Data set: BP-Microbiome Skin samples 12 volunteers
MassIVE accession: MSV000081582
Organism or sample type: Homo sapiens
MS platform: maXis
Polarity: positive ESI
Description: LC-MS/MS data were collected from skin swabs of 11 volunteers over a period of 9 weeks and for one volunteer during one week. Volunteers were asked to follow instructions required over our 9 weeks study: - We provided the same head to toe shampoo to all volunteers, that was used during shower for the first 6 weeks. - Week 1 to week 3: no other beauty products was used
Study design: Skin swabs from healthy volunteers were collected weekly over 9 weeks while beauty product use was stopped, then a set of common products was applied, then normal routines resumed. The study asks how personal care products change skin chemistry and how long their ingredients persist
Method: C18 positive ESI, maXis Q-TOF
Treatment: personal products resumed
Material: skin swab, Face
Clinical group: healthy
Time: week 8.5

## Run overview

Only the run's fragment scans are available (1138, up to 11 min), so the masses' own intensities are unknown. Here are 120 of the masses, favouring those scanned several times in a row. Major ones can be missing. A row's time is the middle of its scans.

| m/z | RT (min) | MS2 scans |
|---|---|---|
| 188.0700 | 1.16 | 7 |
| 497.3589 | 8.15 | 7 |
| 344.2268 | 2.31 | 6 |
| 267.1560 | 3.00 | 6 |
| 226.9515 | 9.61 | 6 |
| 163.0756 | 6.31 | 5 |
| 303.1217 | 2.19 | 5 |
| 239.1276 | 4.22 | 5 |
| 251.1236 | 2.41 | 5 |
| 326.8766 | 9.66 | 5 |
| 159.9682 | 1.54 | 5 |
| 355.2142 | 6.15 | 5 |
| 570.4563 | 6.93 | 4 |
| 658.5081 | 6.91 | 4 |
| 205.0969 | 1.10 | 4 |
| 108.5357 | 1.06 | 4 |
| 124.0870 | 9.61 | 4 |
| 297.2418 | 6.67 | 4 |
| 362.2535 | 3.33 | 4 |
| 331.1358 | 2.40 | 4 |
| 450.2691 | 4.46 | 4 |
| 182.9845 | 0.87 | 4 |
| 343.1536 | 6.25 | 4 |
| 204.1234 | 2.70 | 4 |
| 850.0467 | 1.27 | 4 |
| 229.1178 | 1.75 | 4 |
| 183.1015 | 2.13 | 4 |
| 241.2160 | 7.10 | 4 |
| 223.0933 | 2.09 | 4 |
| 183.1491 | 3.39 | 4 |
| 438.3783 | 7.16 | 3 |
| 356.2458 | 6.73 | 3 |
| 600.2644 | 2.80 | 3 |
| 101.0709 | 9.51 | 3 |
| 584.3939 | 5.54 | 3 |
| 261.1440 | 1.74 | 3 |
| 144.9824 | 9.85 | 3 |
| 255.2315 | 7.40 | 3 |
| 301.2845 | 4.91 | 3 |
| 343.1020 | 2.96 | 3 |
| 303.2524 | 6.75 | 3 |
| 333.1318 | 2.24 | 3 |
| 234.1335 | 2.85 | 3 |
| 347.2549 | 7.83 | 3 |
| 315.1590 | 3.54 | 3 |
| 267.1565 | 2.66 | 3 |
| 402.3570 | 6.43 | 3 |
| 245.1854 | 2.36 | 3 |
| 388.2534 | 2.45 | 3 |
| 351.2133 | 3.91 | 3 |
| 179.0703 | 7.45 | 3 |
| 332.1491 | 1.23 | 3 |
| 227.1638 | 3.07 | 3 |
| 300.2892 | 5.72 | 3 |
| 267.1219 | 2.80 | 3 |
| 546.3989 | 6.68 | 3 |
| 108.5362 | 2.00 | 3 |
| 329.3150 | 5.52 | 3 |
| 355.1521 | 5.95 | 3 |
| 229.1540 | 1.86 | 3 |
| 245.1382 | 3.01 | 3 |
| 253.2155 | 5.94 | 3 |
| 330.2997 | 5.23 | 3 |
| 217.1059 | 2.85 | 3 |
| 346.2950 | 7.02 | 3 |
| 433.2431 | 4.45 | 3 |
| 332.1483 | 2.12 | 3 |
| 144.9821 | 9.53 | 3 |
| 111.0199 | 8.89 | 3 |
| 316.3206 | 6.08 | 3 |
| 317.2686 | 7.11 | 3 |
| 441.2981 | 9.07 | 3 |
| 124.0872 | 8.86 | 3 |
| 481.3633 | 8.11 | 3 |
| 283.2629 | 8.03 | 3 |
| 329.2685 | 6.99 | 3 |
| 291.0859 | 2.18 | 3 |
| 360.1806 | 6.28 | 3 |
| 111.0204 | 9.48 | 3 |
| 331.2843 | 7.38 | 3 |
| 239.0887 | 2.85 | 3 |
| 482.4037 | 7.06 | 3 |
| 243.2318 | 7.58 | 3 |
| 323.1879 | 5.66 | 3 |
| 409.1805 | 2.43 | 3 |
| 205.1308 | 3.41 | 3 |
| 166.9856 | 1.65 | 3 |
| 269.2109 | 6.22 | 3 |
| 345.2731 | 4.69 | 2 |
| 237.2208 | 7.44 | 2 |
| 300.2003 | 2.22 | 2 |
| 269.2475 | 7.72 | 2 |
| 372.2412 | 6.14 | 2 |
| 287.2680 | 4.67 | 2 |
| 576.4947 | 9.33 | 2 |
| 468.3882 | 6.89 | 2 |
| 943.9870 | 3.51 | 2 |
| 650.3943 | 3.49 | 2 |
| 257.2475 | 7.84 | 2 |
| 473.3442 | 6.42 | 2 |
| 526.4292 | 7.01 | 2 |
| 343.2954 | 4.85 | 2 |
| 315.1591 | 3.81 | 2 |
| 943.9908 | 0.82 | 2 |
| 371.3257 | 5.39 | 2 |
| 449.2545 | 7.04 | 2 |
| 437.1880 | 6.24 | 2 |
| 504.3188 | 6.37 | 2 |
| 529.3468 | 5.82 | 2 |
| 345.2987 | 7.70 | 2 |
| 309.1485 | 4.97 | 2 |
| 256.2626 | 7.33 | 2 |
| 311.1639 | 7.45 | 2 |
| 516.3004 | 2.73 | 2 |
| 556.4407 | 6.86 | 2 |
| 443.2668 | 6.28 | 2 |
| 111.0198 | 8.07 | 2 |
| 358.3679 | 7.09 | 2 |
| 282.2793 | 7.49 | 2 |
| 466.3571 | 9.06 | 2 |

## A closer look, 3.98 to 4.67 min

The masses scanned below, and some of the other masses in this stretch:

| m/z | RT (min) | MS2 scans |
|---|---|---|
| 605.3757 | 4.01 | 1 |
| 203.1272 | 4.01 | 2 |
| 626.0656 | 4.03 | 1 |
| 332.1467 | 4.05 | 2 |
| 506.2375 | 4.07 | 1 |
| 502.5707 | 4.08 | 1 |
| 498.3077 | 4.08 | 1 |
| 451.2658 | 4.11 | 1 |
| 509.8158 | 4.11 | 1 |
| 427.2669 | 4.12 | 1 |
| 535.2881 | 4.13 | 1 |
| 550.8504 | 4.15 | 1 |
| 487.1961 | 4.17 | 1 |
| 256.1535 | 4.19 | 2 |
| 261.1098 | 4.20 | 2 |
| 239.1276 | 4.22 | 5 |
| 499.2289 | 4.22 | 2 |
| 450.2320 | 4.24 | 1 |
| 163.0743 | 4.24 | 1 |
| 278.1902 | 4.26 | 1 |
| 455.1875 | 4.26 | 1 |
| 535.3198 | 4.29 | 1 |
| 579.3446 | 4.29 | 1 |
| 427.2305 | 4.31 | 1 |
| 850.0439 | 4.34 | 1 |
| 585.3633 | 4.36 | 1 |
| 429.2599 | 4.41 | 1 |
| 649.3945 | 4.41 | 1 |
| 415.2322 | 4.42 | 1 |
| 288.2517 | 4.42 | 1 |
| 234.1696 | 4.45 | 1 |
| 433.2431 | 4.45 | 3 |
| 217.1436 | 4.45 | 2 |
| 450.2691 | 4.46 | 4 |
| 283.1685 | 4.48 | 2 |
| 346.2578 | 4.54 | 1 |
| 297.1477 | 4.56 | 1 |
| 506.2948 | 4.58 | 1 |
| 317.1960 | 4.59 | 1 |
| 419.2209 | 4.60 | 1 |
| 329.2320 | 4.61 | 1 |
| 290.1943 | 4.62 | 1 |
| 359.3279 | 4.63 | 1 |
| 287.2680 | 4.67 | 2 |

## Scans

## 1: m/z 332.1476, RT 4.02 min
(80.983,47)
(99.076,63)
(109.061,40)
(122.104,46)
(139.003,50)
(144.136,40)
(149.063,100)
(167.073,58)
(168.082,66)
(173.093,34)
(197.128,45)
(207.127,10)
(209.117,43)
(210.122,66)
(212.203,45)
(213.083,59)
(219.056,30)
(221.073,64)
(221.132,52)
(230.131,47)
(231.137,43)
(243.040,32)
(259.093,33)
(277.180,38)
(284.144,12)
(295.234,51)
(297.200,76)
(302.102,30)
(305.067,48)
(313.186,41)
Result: Best ion formula, uncertain: C18H22NO5+. A better scan would help confirm this. Some main peaks are unassigned, so the spectrum may be mixed.

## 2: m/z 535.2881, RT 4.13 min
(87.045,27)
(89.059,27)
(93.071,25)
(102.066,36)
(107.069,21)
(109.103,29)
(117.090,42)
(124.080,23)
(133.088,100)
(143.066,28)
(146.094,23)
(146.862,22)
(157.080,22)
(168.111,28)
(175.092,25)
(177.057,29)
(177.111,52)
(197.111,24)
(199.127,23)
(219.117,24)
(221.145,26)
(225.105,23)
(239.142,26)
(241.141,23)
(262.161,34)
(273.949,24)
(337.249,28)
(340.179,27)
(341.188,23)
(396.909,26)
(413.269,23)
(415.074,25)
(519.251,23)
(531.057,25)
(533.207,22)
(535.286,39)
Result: Fragments with one fitting formula: 109.103 C8H13+, 107.069 C4H11O3+, 89.059 C4H9O2+, 87.045 C4H7O2+. Possible markers: 89.059 (polyethylene glycol unit). No confident formula. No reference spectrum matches.

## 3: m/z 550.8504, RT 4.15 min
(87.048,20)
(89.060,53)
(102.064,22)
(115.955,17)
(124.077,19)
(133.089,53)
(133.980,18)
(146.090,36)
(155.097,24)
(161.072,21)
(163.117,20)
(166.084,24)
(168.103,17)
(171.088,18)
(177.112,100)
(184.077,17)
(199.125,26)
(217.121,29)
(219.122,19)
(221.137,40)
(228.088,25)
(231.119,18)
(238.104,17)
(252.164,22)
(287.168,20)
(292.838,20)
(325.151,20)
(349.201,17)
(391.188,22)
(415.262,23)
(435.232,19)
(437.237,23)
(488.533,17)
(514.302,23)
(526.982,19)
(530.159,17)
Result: Fragments with one fitting formula: 124.077 C7H10NO+, 89.060 C4H9O2+. Possible markers: 89.060 (polyethylene glycol unit). No confident formula. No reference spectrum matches.

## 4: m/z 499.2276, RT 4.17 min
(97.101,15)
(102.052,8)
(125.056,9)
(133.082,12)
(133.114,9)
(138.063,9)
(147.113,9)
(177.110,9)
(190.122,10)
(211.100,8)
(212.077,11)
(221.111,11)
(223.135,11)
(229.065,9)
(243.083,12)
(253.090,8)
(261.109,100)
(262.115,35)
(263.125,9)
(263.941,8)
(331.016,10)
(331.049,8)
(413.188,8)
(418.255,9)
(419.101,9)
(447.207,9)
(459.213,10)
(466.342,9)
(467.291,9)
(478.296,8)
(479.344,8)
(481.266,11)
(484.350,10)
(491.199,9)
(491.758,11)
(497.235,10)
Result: Best ion formula, uncertain: C26H36NaO8+. Another ion of the same compound would help confirm this. (p = 0.68).
Assigned peaks: 97.101 C7H13+ | 125.056 C5H10NaO2+ | 223.135 C13H19O3+ | 229.065 C17H9O+ | 243.083 C9H16NaO6+ | 253.090 C9H17O8+ | 261.109 C13H18NaO4+ | 263.125 C13H20NaO4+

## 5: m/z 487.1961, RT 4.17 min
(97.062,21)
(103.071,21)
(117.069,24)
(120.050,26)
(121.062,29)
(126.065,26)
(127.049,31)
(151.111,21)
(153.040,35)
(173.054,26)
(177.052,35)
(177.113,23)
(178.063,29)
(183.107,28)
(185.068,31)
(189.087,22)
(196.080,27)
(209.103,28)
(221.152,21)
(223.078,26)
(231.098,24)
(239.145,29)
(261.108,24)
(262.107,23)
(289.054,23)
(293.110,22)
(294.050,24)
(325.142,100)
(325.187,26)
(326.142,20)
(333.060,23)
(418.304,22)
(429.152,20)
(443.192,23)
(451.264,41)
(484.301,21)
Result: Precursor loses C6H10O5 to 325.142. Fragments with one fitting formula: 173.054 C6H9N2O4+. No confident formula. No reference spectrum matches.

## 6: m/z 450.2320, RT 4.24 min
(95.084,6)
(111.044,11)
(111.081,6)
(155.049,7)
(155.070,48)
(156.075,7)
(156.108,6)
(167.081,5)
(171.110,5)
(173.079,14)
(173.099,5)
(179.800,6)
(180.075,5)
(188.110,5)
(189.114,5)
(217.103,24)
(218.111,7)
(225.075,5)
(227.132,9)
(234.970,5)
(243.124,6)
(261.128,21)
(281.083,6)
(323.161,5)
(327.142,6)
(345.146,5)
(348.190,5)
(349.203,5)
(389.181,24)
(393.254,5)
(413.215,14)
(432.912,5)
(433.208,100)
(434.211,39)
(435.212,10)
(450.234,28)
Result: [M+NH4]+ of C20H32O10; best candidate, uncertain: 1,4,7,14,17,20-hexaoxacyclohexacosane-8,13,21,26-tetrone, O=C1CCCCC(=O)OCCOCCOC(=O)CCCCC(=O)OCCOCCO1. (p = 0.68). Likely class: Carboxylic acids and derivatives.
Structure candidates for C20H32O10 [M+NH4]+, most likely first: 1,4,7,14,17,20-hexaoxacyclohexacosane-8,13,21,26-tetrone, O=C1CCCCC(=O)OCCOCCOC(=O)CCCCC(=O)OCCOCCO1 68% | not listed 32%
Assigned peaks: 95.084 C7H11+ | 111.044 C6H7O2+ | 111.081 C7H11O+ | 155.049 C11H7O+ | 155.070 C8H11O3+ | 173.079 C8H13O4+ | 225.075 C11H13O5+ | 243.124 C12H19O5+ | 389.181 C18H29O9+ (loss of C2H7NO) | 433.208 C20H33O10+ (loss of NH3) | 450.234 precursor

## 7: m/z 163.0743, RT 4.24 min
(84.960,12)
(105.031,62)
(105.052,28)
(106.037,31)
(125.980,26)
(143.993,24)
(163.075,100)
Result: Composition C10H11O2+; not identified further. A better scan would help confirm this. Some main peaks are unassigned, so the spectrum may be mixed.

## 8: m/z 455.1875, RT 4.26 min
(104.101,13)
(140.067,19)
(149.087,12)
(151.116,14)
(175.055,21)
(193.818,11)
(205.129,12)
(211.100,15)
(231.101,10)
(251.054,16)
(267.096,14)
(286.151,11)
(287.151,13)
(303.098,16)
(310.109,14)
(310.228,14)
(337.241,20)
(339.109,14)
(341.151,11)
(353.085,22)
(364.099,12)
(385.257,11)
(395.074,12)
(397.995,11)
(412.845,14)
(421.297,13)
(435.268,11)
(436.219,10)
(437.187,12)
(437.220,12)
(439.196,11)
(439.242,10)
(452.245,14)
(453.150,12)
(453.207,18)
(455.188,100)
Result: Comes out with scan 6, and together they fit one molecule, C20H32O10, as [M+NH4]+ there and [M+Na]+ here. So this ion is probably C20H32NaO10+.

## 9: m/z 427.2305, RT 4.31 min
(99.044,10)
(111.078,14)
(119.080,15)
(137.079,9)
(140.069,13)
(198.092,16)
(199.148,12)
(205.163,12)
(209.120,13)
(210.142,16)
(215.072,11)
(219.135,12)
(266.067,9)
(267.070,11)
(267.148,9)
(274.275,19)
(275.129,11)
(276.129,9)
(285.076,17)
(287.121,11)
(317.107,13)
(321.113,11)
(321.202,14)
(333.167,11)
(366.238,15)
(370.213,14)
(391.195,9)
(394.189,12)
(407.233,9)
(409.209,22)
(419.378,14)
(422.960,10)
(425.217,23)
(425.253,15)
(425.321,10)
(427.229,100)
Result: Composition C20H36NaO8+; not identified further. Another ion of the same compound would help confirm this.

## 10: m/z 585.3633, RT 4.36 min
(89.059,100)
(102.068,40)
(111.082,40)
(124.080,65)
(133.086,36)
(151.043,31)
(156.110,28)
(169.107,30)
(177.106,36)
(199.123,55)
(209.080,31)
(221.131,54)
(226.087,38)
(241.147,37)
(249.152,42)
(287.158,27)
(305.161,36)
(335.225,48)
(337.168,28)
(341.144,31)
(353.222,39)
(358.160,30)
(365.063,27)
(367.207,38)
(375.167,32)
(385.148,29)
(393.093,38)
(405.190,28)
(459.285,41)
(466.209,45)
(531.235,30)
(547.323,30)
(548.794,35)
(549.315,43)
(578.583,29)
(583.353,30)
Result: Fragments with one fitting formula: 89.059 C4H9O2+. Possible markers: 89.059 (polyethylene glycol unit). No confident formula. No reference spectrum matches.

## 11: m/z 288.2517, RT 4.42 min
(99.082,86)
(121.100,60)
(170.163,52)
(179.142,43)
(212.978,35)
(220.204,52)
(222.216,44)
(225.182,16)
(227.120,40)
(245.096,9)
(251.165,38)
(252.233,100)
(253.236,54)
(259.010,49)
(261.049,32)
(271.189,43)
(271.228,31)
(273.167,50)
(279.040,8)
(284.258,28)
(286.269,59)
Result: Best ion formula, uncertain: C16H34NO3+. A better scan would help confirm this. Some main peaks are unassigned, so the spectrum may be mixed.

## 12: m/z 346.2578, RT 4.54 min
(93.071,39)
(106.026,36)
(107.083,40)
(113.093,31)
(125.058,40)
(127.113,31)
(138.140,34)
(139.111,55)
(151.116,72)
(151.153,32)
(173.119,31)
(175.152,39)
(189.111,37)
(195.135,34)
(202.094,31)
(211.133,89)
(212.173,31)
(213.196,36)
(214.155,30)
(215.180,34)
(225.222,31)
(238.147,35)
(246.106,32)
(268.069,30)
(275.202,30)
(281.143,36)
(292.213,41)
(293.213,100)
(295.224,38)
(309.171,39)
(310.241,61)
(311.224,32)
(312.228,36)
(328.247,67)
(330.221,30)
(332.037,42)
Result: Best ion formula, uncertain: C18H36NO5+. A better scan would help confirm this.

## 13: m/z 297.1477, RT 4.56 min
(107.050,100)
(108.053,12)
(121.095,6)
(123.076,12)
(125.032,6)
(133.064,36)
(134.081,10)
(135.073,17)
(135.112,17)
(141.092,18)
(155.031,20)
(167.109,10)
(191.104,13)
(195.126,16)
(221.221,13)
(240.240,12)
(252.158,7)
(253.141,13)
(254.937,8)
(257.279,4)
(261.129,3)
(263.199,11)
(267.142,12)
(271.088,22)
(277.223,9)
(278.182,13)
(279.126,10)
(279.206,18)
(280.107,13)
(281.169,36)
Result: C19H21O3+; most likely C19H20O3 as [M+H]+. No structure assigned. Some main peaks are unassigned, so the spectrum may be mixed.

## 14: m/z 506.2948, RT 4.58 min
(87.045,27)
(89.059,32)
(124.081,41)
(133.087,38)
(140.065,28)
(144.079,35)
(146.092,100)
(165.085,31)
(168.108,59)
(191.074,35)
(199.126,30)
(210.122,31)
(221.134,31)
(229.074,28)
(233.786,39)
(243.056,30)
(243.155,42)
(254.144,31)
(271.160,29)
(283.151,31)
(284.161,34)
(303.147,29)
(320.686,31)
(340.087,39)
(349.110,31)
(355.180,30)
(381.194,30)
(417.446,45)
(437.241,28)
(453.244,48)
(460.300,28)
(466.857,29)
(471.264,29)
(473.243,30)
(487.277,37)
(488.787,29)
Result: Fragments with one fitting formula: 89.059 C4H9O2+, 87.045 C4H7O2+. Possible markers: 89.059 (polyethylene glycol unit). No confident formula. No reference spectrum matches.

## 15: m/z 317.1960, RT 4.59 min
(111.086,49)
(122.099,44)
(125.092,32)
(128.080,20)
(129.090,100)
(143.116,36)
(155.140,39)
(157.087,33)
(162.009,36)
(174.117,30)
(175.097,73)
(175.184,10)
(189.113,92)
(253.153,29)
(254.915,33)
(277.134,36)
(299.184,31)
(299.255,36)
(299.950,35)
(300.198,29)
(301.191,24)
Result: Composition C16H29O6+; not identified further. A better scan would help confirm this. Some main peaks are unassigned, so the spectrum may be mixed.

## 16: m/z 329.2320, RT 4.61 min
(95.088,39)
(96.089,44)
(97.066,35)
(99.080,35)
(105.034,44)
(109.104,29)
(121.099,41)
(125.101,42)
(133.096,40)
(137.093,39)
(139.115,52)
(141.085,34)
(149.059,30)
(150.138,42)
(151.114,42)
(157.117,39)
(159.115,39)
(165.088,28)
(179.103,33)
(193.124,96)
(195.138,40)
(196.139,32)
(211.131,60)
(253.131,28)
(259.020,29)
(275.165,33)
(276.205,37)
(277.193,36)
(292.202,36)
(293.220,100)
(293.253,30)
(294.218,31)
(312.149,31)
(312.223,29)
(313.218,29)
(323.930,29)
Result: Best ion formula, uncertain: C18H33O5+. A better scan would help confirm this. Some main peaks are unassigned, so the spectrum may be mixed.

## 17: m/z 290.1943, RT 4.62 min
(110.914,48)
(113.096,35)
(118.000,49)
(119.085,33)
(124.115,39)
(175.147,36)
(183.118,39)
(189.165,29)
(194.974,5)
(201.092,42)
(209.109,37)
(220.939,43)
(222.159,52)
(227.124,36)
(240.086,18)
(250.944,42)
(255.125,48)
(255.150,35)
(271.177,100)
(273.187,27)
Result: Best ion formula, uncertain: C14H28NO5+. A better scan would help confirm this. Some main peaks are unassigned, so the spectrum may be mixed.

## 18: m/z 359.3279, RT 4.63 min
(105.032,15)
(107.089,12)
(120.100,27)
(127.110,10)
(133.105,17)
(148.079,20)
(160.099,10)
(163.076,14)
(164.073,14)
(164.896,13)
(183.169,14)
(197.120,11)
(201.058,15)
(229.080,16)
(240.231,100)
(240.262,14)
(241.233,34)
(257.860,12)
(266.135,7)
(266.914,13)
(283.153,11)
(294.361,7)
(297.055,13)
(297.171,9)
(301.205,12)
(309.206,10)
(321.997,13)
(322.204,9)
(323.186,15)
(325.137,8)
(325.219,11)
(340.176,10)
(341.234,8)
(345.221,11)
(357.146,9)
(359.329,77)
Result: Composition C20H43N2O3+; not identified further. A better scan would help confirm this. Some main peaks are unassigned, so the spectrum may be mixed.

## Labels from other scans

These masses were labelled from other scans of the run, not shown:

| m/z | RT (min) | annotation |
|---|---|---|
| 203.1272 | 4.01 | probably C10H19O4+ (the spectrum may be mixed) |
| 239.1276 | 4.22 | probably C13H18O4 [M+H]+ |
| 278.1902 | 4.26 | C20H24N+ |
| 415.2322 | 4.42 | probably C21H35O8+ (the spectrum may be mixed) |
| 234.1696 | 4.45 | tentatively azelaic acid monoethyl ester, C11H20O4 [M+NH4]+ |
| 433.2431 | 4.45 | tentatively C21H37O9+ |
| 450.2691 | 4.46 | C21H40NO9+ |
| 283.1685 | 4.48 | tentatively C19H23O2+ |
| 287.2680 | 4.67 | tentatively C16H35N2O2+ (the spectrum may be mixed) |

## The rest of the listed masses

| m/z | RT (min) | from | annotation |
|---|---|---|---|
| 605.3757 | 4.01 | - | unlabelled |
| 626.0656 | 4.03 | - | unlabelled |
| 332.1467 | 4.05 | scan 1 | tentatively C18H22NO5+ (the spectrum may be mixed) |
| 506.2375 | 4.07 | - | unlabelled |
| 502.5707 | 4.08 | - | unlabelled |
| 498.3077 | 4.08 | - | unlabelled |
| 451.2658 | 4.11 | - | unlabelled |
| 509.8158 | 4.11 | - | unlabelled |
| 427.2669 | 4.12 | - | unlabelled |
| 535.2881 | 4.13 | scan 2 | unlabelled |
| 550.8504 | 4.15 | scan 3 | unlabelled |
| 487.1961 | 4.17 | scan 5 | unlabelled |
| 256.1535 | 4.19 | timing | probably [M+NH4]+ of the molecule that gives 239.1276 (C13H18O4) |
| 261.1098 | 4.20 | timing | probably [M+Na]+ of the molecule that gives 239.1276 (C13H18O4) |
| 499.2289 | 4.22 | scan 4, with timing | probably [2M+Na]+ of the molecule that gives 239.1276 (C13H18O4) |
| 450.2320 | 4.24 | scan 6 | tentatively 1,4,7,14,17,20-hexaoxacyclohexacosane-8,13,21,26-tetrone, C20H32O10 [M+NH4]+, usually a lab contaminant |
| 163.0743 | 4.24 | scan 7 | probably C10H11O2+ (the spectrum may be mixed) |
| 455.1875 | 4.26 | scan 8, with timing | probably [M+Na]+ of the molecule that gives 450.2320 (C20H32O10), usually a lab contaminant |
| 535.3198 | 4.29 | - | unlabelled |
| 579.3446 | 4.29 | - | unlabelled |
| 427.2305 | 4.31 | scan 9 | probably C20H36NaO8+ |
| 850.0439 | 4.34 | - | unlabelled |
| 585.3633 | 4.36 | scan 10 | unlabelled |
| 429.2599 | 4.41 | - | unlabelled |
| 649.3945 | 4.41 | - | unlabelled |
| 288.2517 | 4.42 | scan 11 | tentatively C16H34NO3+ (the spectrum may be mixed) |
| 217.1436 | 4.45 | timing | probably [M+H]+ of the molecule that gives 234.1696 (tentatively azelaic acid monoethyl ester) |
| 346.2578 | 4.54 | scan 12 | tentatively C18H36NO5+ |
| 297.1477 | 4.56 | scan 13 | probably C19H20O3 [M+H]+ (the spectrum may be mixed) |
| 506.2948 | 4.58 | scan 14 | unlabelled |
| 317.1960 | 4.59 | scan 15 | probably C16H29O6+ (the spectrum may be mixed) |
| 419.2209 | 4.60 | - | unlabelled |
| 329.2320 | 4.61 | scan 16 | tentatively C18H33O5+ (the spectrum may be mixed) |
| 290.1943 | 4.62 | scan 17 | tentatively C14H28NO5+ (the spectrum may be mixed) |
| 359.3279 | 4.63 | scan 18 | probably C20H43N2O3+ (the spectrum may be mixed) |

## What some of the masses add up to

- At 4.22 min, 4 masses probably come from one molecule, C13H18O4: 239.1276 [M+H]+, 261.1098 [M+Na]+, 256.1535 [M+NH4]+ and 499.2289 [2M+Na]+.
- At 4.24 min, 2 masses probably come from one molecule, tentatively 1,4,7,14,17,20-hexaoxacyclohexacosane-8,13,21,26-tetrone (C20H32O10), usually a lab contaminant: 450.2320 [M+NH4]+ and 455.1875 [M+Na]+.
- At 4.45 min, 2 masses probably come from one molecule, tentatively azelaic acid monoethyl ester (C11H20O4): 234.1696 [M+NH4]+ and 217.1436 [M+H]+.